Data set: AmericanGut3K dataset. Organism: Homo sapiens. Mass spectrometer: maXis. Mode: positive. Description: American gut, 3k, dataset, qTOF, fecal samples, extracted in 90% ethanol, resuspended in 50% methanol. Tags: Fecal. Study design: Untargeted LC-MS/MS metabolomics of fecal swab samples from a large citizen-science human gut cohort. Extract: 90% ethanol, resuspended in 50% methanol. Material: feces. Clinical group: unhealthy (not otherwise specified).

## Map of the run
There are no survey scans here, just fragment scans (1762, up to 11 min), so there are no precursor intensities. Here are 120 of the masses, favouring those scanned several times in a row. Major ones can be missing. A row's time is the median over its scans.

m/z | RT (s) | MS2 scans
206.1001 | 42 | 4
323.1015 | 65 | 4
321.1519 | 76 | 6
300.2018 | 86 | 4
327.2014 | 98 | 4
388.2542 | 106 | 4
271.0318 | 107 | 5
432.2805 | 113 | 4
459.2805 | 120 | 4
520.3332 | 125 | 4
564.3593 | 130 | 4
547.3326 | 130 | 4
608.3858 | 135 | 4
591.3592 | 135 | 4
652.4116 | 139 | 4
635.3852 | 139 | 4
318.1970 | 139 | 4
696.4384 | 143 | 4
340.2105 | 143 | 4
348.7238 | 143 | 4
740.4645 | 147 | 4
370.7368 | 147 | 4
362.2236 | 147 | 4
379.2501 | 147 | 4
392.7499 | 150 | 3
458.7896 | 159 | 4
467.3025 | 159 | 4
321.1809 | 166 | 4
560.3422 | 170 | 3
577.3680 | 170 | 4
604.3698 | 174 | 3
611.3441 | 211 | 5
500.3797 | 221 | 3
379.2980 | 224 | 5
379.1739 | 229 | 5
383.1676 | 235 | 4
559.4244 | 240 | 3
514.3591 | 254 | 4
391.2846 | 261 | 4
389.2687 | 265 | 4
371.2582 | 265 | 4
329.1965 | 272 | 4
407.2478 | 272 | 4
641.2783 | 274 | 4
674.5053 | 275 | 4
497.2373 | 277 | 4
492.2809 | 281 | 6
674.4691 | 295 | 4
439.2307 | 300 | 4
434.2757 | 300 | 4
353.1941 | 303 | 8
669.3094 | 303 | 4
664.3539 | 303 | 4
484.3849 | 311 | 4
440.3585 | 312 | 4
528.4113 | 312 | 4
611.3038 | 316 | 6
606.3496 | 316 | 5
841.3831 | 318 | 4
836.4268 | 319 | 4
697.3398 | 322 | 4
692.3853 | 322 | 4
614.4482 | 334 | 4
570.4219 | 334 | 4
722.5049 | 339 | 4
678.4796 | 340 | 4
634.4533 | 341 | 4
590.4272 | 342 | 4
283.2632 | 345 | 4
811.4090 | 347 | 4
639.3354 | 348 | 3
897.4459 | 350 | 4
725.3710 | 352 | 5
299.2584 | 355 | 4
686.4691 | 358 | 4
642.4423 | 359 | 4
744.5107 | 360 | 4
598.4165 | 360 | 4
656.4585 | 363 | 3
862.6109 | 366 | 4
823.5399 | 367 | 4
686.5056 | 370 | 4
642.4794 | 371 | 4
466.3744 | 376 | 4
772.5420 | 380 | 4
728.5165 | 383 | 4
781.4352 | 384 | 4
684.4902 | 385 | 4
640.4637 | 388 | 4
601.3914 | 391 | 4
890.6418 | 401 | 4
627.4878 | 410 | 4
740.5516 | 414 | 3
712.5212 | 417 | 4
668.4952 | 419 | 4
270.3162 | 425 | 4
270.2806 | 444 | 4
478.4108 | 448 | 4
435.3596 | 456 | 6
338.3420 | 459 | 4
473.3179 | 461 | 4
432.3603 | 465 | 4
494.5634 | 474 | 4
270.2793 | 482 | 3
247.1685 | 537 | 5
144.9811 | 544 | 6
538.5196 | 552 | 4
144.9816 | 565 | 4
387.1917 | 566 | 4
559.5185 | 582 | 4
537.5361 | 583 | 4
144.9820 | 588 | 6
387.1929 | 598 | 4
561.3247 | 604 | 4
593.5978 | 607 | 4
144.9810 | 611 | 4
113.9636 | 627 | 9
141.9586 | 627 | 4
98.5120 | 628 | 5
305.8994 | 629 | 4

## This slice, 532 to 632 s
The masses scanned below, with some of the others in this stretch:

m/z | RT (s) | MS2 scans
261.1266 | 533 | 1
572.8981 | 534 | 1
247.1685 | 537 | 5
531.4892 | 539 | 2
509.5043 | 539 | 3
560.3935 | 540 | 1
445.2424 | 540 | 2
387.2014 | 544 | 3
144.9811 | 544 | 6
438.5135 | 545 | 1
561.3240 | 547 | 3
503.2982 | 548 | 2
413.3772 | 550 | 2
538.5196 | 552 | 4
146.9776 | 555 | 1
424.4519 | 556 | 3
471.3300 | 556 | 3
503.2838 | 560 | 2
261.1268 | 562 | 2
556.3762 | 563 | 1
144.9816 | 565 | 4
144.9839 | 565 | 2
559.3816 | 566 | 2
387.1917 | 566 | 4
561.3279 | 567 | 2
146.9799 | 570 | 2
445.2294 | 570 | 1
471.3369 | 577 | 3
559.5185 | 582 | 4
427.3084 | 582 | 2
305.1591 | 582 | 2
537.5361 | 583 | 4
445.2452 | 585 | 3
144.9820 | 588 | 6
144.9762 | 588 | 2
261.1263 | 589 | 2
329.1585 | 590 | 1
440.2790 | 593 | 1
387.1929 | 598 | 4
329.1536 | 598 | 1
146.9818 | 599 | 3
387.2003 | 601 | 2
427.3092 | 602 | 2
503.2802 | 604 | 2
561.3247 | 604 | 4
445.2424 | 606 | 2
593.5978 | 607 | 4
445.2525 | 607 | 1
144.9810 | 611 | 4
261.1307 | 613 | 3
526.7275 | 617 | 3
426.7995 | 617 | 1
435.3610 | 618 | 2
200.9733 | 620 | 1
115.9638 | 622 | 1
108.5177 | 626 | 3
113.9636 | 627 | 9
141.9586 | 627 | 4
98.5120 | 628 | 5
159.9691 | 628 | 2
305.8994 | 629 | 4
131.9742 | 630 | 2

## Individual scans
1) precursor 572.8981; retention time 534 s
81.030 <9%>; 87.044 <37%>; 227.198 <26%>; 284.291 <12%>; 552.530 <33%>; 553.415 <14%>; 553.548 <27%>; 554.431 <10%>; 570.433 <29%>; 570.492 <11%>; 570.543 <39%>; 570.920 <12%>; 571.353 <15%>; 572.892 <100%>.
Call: Fragments with one fitting formula: 87.044 C4H7O2+.

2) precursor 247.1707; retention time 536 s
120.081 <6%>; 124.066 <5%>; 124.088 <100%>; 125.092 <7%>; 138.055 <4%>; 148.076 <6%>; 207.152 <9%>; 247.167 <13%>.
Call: Best ion formula, uncertain: C16H23O2+. This scan alone may not settle the call.

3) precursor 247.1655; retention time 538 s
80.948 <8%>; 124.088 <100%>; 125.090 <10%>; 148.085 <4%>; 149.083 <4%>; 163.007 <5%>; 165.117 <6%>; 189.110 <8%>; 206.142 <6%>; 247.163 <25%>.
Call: Best ion formula, uncertain: C12H19N6+. This scan alone may not settle the call.

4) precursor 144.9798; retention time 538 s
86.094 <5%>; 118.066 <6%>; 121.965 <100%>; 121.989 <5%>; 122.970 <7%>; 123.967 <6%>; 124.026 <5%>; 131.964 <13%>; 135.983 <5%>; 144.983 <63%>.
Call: Likely inorganic or metal-containing ion.

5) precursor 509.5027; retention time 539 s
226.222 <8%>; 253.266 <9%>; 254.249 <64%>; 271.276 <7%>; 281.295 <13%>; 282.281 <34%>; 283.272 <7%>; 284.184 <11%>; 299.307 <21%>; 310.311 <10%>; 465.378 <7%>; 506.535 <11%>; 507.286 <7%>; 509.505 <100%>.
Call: Ion formula C32H65N2O2+; adduct and structure open. This scan alone may not settle the call.

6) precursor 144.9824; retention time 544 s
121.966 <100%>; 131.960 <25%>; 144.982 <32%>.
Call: Likely inorganic or metal-containing ion.

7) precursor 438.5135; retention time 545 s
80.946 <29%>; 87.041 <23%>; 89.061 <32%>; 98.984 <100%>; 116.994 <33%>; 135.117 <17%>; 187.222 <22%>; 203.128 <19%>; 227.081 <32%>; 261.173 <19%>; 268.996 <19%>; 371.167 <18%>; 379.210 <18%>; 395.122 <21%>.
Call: Fragments with one fitting formula: 135.117 C10H15+.

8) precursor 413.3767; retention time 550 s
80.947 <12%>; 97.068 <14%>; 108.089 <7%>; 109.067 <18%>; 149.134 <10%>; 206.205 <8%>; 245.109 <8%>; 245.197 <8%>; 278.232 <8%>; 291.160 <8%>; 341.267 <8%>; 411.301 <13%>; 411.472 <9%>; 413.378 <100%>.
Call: Best ion formula, uncertain: C29H49O+.

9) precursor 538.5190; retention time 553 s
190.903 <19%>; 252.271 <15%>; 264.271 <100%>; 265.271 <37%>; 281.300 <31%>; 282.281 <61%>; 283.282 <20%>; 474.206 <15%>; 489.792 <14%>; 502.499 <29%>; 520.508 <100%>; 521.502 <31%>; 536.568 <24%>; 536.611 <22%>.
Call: Probably Cer 34:1;O2, C34H67NO3, as [M+H]+.

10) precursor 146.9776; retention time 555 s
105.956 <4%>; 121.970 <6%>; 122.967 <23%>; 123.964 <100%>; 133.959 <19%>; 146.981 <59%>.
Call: Likely inorganic or metal-containing ion.

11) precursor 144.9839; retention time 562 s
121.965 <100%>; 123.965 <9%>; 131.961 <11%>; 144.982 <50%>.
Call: Likely inorganic or metal-containing ion.

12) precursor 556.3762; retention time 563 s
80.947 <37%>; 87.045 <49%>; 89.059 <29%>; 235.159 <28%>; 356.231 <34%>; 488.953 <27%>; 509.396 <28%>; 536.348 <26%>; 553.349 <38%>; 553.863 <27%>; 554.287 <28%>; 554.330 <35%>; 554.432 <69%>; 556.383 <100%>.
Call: Fragments with one fitting formula: 89.059 C4H9O2+, 87.045 C4H7O2+.

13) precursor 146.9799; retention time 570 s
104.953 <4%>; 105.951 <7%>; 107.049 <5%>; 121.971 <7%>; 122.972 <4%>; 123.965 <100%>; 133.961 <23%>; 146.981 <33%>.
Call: Likely inorganic or metal-containing ion.

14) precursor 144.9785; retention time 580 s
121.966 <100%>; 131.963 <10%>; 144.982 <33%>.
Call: Likely inorganic or metal-containing ion.

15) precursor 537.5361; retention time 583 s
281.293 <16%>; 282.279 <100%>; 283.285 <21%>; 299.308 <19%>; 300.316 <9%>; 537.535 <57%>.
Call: Best ion formula, uncertain: C34H69N2O2+. This scan alone may not settle the call.
Candidates for C34H68N2O2 [M+H]+, with the chance of each: N-[2-(hexadecanoylamino)ethyl]hexadecanamide, CCCCCCCCCCCCCCCC(=O)NCCNC(=O)CCCCCCCCCCCCCCC, p=0.24 | not listed, p=0.76
Annotated peaks: 537.535 C34H69N2O2+ (precursor) | 282.279 C18H36NO+ | 281.293 C18H37N2+

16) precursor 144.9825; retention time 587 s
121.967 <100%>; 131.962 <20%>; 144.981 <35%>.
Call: Likely inorganic or metal-containing ion.

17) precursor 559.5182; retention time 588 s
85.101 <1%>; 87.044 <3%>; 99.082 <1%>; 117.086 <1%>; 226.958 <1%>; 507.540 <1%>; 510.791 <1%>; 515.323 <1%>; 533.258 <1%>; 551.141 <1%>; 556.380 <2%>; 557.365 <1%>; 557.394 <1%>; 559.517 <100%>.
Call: Ion formula C34H68N2NaO2+; adduct and structure open. This ion alone may not settle the call.

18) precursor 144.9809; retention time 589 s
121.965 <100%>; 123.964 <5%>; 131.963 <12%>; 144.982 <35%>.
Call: Likely inorganic or metal-containing ion.

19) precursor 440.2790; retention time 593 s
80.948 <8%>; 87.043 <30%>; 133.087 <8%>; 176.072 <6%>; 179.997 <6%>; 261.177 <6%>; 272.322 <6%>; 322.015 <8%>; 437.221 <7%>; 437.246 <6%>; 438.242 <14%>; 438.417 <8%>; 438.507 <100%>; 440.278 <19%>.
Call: Fragments with one fitting formula: 87.043 C4H7O2+.

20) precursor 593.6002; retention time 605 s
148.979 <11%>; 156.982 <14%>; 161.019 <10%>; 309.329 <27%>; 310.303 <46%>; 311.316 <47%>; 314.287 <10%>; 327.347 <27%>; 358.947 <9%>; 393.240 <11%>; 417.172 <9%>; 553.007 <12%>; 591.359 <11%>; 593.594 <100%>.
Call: Best ion formula, uncertain: C38H77N2O2+. This scan alone may not settle the call.

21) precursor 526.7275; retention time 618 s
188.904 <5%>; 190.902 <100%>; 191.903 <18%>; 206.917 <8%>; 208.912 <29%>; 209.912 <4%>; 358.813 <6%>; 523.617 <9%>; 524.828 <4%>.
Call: Likely inorganic or metal-containing ion.

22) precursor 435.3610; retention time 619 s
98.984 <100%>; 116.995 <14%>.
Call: [M+H]+ of C24H51O4P; best candidate, uncertain: Tris(2-ethylhexyl)phosphate, CCCCC(CC)COP(=O)(OCC(CC)CCCC)OCC(CC)CCCC. Class: Organic phosphoric acids and derivatives.
Candidates for C24H51O4P [M+H]+, with the chance of each: Tris(2-ethylhexyl)phosphate, CCCCC(CC)COP(=O)(OCC(CC)CCCC)OCC(CC)CCCC, p=0.66 | dodecyl dihexyl phosphate, CCCCCCCCCCCCOP(=O)(OCCCCCC)OCCCCCC, p=0.05 | not listed, p=0.29
Annotated peaks: 98.984 H4O4P+

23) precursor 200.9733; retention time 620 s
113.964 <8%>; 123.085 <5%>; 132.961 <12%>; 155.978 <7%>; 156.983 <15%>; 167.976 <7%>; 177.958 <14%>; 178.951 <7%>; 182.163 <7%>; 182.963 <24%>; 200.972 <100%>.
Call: Precursor loses H2O to 182.963, CO2 to 156.983.

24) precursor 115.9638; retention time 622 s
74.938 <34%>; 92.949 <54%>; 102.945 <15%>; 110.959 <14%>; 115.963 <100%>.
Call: Likely inorganic or metal-containing ion.

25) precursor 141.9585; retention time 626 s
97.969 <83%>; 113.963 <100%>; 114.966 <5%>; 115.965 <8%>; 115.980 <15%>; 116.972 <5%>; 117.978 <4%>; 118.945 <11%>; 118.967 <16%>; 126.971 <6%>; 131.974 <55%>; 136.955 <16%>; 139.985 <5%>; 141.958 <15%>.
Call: Likely inorganic or metal-containing ion.

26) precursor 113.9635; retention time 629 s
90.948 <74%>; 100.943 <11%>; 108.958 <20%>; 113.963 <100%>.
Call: Likely inorganic or metal-containing ion.

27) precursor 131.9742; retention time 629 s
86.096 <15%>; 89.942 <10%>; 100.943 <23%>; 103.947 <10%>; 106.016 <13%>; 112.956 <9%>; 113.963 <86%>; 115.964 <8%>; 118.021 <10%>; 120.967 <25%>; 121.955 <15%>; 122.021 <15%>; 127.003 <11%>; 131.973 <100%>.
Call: Likely inorganic or metal-containing ion. This scan alone may not settle the call.

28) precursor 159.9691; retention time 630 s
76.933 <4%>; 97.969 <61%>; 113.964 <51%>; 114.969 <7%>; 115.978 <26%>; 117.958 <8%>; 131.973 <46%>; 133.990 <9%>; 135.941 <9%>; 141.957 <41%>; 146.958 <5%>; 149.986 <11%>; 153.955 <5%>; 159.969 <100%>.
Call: Likely inorganic or metal-containing ion.

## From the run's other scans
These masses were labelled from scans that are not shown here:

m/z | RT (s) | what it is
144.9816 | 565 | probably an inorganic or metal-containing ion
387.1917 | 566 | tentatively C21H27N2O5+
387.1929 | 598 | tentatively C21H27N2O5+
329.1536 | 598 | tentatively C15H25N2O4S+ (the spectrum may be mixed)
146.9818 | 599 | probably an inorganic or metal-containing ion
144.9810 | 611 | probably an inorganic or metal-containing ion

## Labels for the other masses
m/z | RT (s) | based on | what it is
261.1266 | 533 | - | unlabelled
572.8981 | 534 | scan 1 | unlabelled
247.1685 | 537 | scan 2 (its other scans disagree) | tentatively C16H23O2+
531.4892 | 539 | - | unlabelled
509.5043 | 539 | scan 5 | probably C32H65N2O2+
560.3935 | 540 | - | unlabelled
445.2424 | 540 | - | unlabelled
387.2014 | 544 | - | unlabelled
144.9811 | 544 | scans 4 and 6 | probably an inorganic or metal-containing ion
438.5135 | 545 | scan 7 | unlabelled
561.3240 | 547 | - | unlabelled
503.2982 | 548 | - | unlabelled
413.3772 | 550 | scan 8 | tentatively C29H49O+
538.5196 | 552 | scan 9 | likely Cer 34:1;O2, C34H67NO3 [M+H]+
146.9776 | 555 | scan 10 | probably an inorganic or metal-containing ion
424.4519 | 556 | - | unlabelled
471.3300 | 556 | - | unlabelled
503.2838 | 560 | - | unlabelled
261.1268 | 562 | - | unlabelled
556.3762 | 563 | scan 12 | unlabelled
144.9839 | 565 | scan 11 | probably an inorganic or metal-containing ion
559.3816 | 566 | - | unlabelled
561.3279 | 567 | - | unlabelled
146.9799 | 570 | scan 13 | probably an inorganic or metal-containing ion
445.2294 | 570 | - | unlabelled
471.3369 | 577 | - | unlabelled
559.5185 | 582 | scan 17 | probably C34H68N2NaO2+
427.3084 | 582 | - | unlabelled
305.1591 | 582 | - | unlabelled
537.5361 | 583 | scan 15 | tentatively C34H69N2O2+
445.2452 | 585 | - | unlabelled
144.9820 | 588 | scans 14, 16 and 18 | probably an inorganic or metal-containing ion
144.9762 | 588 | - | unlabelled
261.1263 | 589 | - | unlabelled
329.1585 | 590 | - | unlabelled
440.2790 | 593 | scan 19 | unlabelled
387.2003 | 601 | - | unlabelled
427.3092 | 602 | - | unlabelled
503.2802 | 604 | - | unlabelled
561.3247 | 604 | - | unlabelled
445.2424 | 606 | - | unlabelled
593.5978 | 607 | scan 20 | tentatively C38H77N2O2+
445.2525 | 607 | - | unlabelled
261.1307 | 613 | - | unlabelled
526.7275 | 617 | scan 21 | probably an inorganic or metal-containing ion
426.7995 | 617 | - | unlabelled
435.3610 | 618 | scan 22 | tentatively Tris(2-ethylhexyl)phosphate, C24H51O4P [M+H]+, usually a lab contaminant
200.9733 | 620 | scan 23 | unlabelled
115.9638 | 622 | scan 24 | probably an inorganic or metal-containing ion
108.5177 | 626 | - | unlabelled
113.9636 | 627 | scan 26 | probably an inorganic or metal-containing ion
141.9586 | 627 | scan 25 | probably an inorganic or metal-containing ion
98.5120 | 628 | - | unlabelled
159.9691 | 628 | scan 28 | probably an inorganic or metal-containing ion
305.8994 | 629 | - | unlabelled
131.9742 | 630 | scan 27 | probably an inorganic or metal-containing ion